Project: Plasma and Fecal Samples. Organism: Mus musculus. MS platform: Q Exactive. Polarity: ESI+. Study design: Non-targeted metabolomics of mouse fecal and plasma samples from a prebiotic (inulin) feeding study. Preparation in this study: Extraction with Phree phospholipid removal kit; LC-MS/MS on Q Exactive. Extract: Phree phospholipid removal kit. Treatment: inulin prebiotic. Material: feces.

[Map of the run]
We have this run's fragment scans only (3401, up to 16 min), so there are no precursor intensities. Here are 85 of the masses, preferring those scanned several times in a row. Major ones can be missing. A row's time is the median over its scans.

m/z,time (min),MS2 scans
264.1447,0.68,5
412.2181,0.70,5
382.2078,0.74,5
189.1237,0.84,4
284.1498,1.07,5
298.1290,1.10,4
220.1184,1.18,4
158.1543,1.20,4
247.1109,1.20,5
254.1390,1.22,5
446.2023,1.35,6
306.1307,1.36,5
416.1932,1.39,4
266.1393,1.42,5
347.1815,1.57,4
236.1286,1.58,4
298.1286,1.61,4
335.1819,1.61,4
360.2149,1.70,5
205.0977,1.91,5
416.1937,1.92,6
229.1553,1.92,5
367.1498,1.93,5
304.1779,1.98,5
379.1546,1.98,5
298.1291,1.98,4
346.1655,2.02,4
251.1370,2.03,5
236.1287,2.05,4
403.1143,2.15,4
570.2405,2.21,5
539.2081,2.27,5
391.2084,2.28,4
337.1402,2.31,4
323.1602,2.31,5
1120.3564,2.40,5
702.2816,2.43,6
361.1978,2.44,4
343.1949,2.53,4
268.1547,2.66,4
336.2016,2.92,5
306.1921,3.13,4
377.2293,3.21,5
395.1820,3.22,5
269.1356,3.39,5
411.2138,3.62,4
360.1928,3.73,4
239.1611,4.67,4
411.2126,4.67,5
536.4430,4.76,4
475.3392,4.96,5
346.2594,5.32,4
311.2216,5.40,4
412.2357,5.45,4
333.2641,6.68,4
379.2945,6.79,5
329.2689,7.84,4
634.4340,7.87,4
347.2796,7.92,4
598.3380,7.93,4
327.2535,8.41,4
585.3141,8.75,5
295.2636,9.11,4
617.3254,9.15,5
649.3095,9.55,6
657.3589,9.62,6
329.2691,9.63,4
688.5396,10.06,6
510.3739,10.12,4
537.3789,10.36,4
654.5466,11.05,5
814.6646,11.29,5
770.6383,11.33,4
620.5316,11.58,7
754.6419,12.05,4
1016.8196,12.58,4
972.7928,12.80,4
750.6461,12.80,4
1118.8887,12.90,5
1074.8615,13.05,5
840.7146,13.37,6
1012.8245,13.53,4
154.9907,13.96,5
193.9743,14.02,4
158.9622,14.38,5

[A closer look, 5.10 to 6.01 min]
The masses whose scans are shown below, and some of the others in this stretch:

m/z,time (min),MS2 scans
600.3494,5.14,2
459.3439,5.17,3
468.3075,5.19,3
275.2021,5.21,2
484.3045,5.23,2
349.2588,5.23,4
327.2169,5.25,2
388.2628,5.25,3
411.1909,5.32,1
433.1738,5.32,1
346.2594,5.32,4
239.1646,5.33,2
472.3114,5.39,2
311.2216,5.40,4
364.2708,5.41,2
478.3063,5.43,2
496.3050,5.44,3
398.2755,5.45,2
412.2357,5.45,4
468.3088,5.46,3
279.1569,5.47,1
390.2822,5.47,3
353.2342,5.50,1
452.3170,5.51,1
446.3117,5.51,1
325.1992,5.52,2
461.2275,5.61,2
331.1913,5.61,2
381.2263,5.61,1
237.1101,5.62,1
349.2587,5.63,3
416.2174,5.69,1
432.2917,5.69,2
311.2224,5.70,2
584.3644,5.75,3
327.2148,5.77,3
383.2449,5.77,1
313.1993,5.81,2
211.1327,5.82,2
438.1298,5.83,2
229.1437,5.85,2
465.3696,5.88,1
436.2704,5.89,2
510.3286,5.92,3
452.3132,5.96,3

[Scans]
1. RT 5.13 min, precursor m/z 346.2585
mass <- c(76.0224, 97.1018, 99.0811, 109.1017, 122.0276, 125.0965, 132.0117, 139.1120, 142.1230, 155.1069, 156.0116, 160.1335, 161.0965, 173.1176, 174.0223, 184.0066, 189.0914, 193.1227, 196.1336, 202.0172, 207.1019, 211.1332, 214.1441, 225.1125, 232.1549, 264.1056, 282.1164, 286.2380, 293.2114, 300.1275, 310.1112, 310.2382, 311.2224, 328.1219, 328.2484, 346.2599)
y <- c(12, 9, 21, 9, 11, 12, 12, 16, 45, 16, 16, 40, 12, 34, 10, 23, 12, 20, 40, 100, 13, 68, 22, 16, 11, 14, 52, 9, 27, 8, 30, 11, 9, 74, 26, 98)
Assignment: The ion is C18H36NO5+. A better scan would help confirm this. Much of the strong signal is not assigned to this ion.

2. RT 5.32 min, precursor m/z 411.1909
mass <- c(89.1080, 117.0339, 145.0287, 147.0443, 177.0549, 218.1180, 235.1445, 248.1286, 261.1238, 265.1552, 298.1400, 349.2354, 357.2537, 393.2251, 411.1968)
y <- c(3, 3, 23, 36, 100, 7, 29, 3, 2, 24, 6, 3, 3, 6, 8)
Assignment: [M+H]+ of C23H26N2O5, probably COc1cc(C=CC(=O)NCCCCNC(=O)C=Cc2ccc(O)cc2)ccc1O. (p = 0.72). Likely class: Cinnamic acids and derivatives.
Annotated peaks: 411.1968 C23H27N2O5+ (precursor); 265.1552 C14H21N2O3+ (loss of C9H6O2); 235.1445 C13H19N2O2+ (loss of C10H8O3); 218.1180 C13H16NO2+ (loss of C10H11NO3); 177.0549 C10H9O3+ feruloyl acylium; 147.0443 C9H7O2+ coumaroyl acylium; 145.0287 C9H5O2+
Ranked candidates for C23H26N2O5 [M+H]+: COc1cc(C=CC(=O)NCCCCNC(=O)C=Cc2ccc(O)cc2)ccc1O: 72%; Coumaroyl feruloylputrescine, COc1cc(C=CC(=O)N(CCCCN)C(=O)C=Cc2ccc(O)cc2)ccc1O: 4%; something else: 24%

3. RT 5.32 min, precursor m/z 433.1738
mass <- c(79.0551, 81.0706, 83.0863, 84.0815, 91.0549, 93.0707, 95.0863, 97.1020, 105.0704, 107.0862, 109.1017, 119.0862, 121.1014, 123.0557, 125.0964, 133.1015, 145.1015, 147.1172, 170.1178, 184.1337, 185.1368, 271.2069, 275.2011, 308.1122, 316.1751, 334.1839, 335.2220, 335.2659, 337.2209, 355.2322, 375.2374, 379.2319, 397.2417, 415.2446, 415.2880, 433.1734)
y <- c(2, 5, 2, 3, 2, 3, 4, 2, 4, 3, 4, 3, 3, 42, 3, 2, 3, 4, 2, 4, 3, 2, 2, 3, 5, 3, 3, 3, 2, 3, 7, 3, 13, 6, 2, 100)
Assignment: Comes out with scan 2, and together they fit one molecule, C23H26N2O5, as [M+H]+ there and [M+Na]+ here. Tentatively COc1cc(C=CC(=O)NCCCCNC(=O)C=Cc2ccc(O)cc2)ccc1O (C23H26N2O5, [M+Na]+). (p = 0.66). Likely class: Cinnamic acids and derivatives. Another ion of the same compound would help confirm this.
Annotated peaks: 433.1734 C23H26N2NaO5+ (precursor); 184.1337 C10H18NO2+; 170.1178 C9H16NO2+; 147.1172 C11H15+; 145.1015 C11H13+; 133.1015 C10H13+; 125.0964 C8H13O+; 123.0557 C6H7N2O+; 121.1014 C9H13+; 119.0862 C9H11+; 109.1017 C8H13+; 107.0862 C8H11+; 105.0704 C8H9+; 97.1020 C7H13+; 95.0863 C7H11+; 93.0707 C7H9+; 91.0549 C7H7+; 84.0815 C5H10N+; 83.0863 C6H11+; 81.0706 C6H9+; 79.0551 C6H7+

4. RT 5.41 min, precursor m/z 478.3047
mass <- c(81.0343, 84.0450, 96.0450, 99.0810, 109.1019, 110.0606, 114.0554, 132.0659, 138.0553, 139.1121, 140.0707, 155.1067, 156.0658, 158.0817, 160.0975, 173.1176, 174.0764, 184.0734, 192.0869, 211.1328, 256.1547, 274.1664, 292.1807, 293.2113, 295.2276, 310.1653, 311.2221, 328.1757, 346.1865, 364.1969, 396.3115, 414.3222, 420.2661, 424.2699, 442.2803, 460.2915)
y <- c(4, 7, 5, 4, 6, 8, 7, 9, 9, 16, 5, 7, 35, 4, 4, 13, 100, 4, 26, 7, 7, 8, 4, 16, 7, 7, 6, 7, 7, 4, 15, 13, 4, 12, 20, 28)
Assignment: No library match. No formula scored well. By mass alone: 139.1121 C9H15O+, 138.0553 C7H8NO2+, 132.0659 C5H10NO3+, 114.0554 C5H8NO2+, 110.0606 C6H8NO+, 109.1019 C8H13+, 84.0450 C4H6NO+.

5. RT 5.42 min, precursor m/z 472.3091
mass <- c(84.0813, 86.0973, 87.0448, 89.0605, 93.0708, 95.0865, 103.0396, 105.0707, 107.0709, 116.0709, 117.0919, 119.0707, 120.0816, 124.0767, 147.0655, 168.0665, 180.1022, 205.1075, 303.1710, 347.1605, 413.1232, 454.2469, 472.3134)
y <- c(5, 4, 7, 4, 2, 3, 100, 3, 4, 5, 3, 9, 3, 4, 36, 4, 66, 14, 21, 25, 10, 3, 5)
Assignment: Ion formula probably C21H46NO10+. (p = 0.82). Likely class: Carboxylic acids and derivatives.
Annotated peaks: 472.3134 C21H46NO10+ (precursor); 205.1075 C9H17O5+; 180.1022 C10H14NO2+; 147.0655 C6H11O4+; 119.0707 C5H11O3+; 103.0396 C4H7O3+; 89.0605 C4H9O2+; 87.0448 C4H7O2+

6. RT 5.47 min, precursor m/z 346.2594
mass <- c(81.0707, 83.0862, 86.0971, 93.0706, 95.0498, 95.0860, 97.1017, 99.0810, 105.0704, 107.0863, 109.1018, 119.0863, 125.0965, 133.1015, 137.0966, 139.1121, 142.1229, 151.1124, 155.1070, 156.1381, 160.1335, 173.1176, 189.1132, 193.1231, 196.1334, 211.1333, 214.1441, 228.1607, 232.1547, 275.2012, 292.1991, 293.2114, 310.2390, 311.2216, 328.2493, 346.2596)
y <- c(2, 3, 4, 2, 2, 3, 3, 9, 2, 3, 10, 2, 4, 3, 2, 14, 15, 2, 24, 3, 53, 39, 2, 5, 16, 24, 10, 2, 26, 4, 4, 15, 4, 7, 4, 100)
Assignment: C18H36NO5+; most likely C18H35NO5 as [M+H]+. No structure assigned. (p = 0.88).
Annotated peaks: 346.2596 C18H36NO5+ (precursor); 328.2493 C18H34NO4+ (loss of H2O); 311.2216 C18H31O4+ (loss of H2O + NH3); 310.2390 C18H32NO3+ (loss of 2 H2O); 293.2114 C18H29O3+ (loss of 2 H2O + NH3); 275.2012 C18H27O2+; 232.1547 C11H22NO4+ (loss of C7H14O); 228.1607 C12H22NO3+ (loss of C6H14O2); 214.1441 C11H20NO3+ (loss of C7H16O2); 173.1176 C9H17O3+ (loss of C9H19NO2); 160.1335 C8H18NO2+ (loss of C10H18O3); 156.1381 C9H18NO+ (loss of C9H18O4); 155.1070 C9H15O2+ (loss of C9H21NO3); 142.1229 C8H16NO+; 139.1121 C9H15O+; 137.0966 C9H13O+; 133.1015 C10H13+; 125.0965 C8H13O+; 119.0863 C9H11+; 109.1018 C8H13+; 107.0863 C8H11+; 99.0810 C6H11O+; 97.1017 C7H13+; 95.0860 C7H11+; 86.0971 C5H12N+; 83.0862 C6H11+

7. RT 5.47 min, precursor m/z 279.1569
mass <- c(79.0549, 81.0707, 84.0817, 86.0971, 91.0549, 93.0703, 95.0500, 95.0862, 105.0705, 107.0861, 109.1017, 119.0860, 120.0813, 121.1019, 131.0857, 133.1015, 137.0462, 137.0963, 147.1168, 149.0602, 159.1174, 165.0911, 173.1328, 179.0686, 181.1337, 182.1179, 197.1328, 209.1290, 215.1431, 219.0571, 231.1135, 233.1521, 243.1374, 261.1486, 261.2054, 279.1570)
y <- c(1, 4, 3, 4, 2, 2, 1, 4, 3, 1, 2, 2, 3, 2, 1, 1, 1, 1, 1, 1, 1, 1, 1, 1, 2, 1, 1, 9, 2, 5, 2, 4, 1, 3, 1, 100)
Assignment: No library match. No formula scored well. Mass differences fit CH2O2 to 233.1521. By mass alone: 137.0462 C5H5N4O+, 121.1019 C9H13+, 120.0813 C8H10N+, 109.1017 C8H13+, 107.0861 C8H11+, 95.0862 C7H11+, 95.0500 C6H7O+, 93.0703 C7H9+, 86.0971 C5H12N+, 84.0817 C5H10N+, 81.0707 C6H9+, 79.0549 C6H7+.

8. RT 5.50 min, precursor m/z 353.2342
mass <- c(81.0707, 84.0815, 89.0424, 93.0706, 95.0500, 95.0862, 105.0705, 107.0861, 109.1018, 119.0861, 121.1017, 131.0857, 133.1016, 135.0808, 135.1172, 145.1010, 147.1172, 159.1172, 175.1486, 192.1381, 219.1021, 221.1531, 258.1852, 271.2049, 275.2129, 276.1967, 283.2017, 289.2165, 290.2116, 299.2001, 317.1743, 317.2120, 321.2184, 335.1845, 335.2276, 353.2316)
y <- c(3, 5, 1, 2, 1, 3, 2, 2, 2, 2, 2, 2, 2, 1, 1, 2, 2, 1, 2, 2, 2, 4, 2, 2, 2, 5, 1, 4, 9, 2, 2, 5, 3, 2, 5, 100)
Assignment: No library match. No formula scored well. By mass alone: 159.1172 C12H15+, 147.1172 C11H15+, 145.1010 C11H13+, 135.1172 C10H15+, 135.0808 C9H11O+, 133.1016 C10H13+, 131.0857 C10H11+, 121.1017 C9H13+, 119.0861 C9H11+, 109.1018 C8H13+, 107.0861 C8H11+, 105.0705 C8H9+, 95.0862 C7H11+, 95.0500 C6H7O+, 93.0706 C7H9+, 84.0815 C5H10N+, 81.0707 C6H9+.

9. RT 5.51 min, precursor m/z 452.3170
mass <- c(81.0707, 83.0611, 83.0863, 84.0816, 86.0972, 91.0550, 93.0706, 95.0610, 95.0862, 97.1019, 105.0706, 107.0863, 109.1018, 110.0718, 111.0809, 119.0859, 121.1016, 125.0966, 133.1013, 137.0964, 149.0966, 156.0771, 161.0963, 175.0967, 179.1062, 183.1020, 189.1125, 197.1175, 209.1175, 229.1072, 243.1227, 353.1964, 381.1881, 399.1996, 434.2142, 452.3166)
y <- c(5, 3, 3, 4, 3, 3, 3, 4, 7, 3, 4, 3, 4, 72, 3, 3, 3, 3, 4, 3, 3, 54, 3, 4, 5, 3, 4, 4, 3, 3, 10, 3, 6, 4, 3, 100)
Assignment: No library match. No formula scored well. By mass alone: 156.0771 C6H10N3O2+, 133.1013 C10H13+, 109.1018 C8H13+, 105.0706 C8H9+, 95.0862 C7H11+, 95.0610 C5H7N2+, 84.0816 C5H10N+, 81.0707 C6H9+.

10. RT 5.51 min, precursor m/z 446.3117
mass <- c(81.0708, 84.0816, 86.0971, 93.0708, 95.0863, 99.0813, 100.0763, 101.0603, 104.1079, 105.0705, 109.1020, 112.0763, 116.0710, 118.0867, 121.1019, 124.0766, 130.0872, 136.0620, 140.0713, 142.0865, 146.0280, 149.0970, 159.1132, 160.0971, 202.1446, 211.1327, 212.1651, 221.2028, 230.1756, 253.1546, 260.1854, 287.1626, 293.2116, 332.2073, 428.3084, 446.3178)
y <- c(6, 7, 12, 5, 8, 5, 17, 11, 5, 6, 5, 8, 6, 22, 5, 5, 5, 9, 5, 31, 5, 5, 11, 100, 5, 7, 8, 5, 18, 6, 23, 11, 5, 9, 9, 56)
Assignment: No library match. Tentative formulas, best first: C23H44NO7+, score 0.71. Assuming C23H44NO7+: assigned product ions: 332.2073 C16H30NO6+, 260.1854 C13H26NO4+, 230.1756 C12H24NO3+, 212.1651 C12H22NO2+, 211.1327 C12H19O3+, 202.1446 C10H20NO3+, 160.0971 C7H14NO3+, 149.0970 C10H13O+, 142.0865 C7H12NO2+, 140.0713 C7H10NO2+, 130.0872 C6H12NO2+, 124.0766 C7H10NO+, 121.1019 C9H13+, 118.0867 C5H12NO2+, 116.0710 C5H10NO2+, 112.0763 C6H10NO+, 109.1020 C8H13+, 105.0705 C8H9+, 104.1079 C5H14NO+, 101.0603 C5H9O2+, 100.0763 C5H10NO+, 99.0813 C6H11O+, 95.0863 C7H11+, 93.0708 C7H9+, 86.0971 C5H12N+, 84.0816 C5H10N+, 81.0708 C6H9+.

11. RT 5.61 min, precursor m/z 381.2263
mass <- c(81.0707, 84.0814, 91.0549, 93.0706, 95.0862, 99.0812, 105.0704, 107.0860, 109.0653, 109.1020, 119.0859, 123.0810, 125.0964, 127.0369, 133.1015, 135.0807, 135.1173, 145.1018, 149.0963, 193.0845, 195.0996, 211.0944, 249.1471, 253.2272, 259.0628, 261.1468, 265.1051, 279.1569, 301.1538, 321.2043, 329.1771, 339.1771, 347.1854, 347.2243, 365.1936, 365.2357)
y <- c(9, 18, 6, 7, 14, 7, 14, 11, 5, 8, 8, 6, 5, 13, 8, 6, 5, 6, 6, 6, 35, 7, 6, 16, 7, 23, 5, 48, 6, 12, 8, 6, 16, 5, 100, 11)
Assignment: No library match. No formula scored well. Mass differences fit C2H4O2 to 321.2043. By mass alone: 145.1018 C11H13+, 135.1173 C10H15+, 135.0807 C9H11O+, 133.1015 C10H13+, 125.0964 C8H13O+, 123.0810 C8H11O+, 119.0859 C9H11+, 109.1020 C8H13+, 107.0860 C8H11+, 105.0704 C8H9+, 99.0812 C6H11O+, 95.0862 C7H11+, 93.0706 C7H9+, 91.0549 C7H7+, 84.0814 C5H10N+, 81.0707 C6H9+.

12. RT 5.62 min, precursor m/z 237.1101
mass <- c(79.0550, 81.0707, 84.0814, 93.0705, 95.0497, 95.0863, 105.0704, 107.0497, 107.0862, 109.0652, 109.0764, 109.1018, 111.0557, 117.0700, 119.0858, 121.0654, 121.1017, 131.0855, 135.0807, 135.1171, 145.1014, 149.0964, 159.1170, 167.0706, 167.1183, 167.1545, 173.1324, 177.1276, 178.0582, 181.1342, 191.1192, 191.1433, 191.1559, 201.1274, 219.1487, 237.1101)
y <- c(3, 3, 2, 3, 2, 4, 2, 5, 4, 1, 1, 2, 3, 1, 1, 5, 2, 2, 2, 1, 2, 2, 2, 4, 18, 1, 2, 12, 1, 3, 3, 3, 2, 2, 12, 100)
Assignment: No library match. No formula scored well. By mass alone: 135.1171 C10H15+, 121.1017 C9H13+, 109.1018 C8H13+, 109.0764 C6H9N2+, 109.0652 C7H9O+, 107.0862 C8H11+, 95.0863 C7H11+, 95.0497 C6H7O+, 93.0705 C7H9+, 84.0814 C5H10N+, 81.0707 C6H9+, 79.0550 C6H7+.

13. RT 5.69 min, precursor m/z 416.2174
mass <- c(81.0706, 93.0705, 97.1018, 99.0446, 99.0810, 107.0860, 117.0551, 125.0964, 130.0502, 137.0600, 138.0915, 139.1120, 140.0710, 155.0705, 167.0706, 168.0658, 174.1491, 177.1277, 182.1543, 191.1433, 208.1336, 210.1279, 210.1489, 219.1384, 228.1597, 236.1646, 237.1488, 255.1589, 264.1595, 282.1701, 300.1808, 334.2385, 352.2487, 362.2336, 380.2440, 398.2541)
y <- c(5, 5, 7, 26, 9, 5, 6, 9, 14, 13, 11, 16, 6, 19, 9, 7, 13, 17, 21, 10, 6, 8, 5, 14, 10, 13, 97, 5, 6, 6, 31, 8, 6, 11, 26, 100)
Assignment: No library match. No formula scored well. By mass alone: 140.0710 C7H10NO2+, 139.1120 C9H15O+, 130.0502 C5H8NO3+, 125.0964 C8H13O+, 117.0551 C5H9O3+, 107.0860 C8H11+, 99.0810 C6H11O+, 99.0446 C5H7O2+, 97.1018 C7H13+, 93.0705 C7H9+, 81.0706 C6H9+.

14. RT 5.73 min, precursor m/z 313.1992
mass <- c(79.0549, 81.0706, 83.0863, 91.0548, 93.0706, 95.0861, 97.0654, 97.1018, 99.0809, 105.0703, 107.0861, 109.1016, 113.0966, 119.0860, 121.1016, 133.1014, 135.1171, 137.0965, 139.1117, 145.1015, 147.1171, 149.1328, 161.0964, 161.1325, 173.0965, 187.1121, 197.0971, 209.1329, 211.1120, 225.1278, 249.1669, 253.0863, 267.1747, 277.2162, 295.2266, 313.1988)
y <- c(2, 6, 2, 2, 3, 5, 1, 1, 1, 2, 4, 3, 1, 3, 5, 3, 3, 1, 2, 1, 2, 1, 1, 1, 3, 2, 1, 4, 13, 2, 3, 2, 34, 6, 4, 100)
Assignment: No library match. No formula scored well. By mass alone: 147.1171 C11H15+, 135.1171 C10H15+, 133.1014 C10H13+, 121.1016 C9H13+, 119.0860 C9H11+, 109.1016 C8H13+, 107.0861 C8H11+, 105.0703 C8H9+, 95.0861 C7H11+, 93.0706 C7H9+, 91.0548 C7H7+, 83.0863 C6H11+, 81.0706 C6H9+.

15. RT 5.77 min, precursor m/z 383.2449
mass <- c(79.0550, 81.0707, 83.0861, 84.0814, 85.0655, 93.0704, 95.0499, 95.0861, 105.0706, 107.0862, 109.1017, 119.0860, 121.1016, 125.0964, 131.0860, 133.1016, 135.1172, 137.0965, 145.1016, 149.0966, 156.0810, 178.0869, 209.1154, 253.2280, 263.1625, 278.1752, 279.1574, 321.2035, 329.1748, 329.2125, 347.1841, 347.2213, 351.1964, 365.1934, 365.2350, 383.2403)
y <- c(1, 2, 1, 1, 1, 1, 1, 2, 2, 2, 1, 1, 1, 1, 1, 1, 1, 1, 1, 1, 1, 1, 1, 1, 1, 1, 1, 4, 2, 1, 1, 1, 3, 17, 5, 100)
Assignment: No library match. No formula scored well. Mass differences fit H2O to 365.2350. By mass alone: 156.0810 C11H10N+, 149.0966 C10H13O+, 145.1016 C11H13+, 137.0965 C9H13O+, 135.1172 C10H15+, 133.1016 C10H13+, 131.0860 C10H11+, 125.0964 C8H13O+, 121.1016 C9H13+, 119.0860 C9H11+, 109.1017 C8H13+, 107.0862 C8H11+, 105.0706 C8H9+, 95.0861 C7H11+, 93.0704 C7H9+, 85.0655 C5H9O+, 84.0814 C5H10N+, 83.0861 C6H11+, 81.0707 C6H9+, 79.0550 C6H7+.

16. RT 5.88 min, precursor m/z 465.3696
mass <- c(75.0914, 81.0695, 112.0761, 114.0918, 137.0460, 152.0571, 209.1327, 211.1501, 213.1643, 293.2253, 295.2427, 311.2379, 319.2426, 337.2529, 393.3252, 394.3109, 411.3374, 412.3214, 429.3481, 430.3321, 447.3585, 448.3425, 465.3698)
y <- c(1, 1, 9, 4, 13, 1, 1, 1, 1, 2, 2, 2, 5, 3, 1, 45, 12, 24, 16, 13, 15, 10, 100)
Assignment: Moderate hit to 1,3-diaminopropane-CA, C1CC2(C)C(CC1O)CC(O)C1C2CC(O)C2(C)C(C(C)CCC(=O)NCCCN)CCC12; C27H48N2O4 as [M+H]+. The formula is firmer than the structure.
Annotated peaks: 465.3698 C27H49N2O4+ (precursor); 448.3425 C27H46NO4+ (loss of NH3); 430.3321 C27H44NO3+ (loss of H2O + NH3); 412.3214 C27H42NO2+ (loss of 2 H2O + NH3); 411.3374 C27H43N2O+ (loss of 3 H2O); 394.3109 C27H40NO+; 337.2529 C24H33O+; 319.2426 C24H31+; 213.1643 C16H21+; 209.1327 C16H17+; 114.0918 C6H12NO+; 112.0761 C6H10NO+; 81.0695 C6H9+; 75.0914 C3H11N2+

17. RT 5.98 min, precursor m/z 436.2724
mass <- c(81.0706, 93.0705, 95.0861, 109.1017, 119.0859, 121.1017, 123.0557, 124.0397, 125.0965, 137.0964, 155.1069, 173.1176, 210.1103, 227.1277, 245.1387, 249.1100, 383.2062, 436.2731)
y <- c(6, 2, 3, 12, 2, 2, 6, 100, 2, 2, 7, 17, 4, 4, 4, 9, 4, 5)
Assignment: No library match. Tentative formulas, best first: C21H42NO6S+, score 0.15. By mass alone: 124.0397 C6H6NO2+, 123.0557 C6H7N2O+, 109.1017 C8H13+, 81.0706 C6H9+.

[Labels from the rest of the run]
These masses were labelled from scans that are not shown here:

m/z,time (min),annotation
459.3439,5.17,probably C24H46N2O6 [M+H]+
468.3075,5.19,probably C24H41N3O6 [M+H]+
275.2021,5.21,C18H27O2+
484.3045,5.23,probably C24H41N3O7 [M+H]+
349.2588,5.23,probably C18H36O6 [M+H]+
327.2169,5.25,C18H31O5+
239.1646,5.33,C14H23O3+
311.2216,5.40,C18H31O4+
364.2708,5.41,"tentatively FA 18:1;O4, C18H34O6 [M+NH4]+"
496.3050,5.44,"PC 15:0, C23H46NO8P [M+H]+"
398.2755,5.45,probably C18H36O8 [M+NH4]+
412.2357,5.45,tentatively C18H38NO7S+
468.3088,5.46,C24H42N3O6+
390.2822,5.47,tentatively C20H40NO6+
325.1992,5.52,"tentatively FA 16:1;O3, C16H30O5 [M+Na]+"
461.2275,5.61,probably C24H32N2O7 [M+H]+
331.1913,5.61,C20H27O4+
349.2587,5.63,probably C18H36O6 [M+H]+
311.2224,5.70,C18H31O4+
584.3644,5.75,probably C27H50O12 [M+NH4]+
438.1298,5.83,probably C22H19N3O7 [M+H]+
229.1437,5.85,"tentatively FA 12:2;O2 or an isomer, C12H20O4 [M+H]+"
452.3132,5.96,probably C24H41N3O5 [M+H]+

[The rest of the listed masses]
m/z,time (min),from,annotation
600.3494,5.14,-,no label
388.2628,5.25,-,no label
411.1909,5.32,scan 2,"likely COc1cc(C=CC(=O)NCCCCNC(=O)C=Cc2ccc(O)cc2)ccc1O, C23H26N2O5 [M+H]+"
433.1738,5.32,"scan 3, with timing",probably [M+Na]+ of the molecule that gives 411.1909 (C23H26N2O5)
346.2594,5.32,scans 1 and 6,probably C18H35NO5 [M+H]+
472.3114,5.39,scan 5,tentatively C21H46NO10+
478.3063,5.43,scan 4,no label
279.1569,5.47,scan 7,no label
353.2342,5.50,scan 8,no label
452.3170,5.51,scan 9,no label
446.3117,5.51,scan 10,no label
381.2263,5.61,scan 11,no label
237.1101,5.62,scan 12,no label
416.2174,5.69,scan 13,no label
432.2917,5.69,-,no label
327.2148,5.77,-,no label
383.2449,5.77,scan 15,no label
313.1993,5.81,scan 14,no label
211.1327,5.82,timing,probably [M+H-H2O]+ of the molecule that gives 229.1437 (tentatively FA 12:2;O2 or an isomer)
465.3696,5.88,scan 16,"tentatively 1,3-diaminopropane-CA or an isomer, C27H48N2O4 [M+H]+"
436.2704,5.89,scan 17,no label
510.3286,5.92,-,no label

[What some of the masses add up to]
- At 5.32 min, 2 masses probably come from one molecule, likely COc1cc(C=CC(=O)NCCCCNC(=O)C=Cc2ccc(O)cc2)ccc1O (C23H26N2O5): 411.1909 [M+H]+ and 433.1738 [M+Na]+.
- At 5.85 min, 2 masses probably come from one molecule, tentatively FA 12:2;O2 or an isomer (C12H20O4): 229.1437 [M+H]+ and 211.1327 [M+H-H2O]+.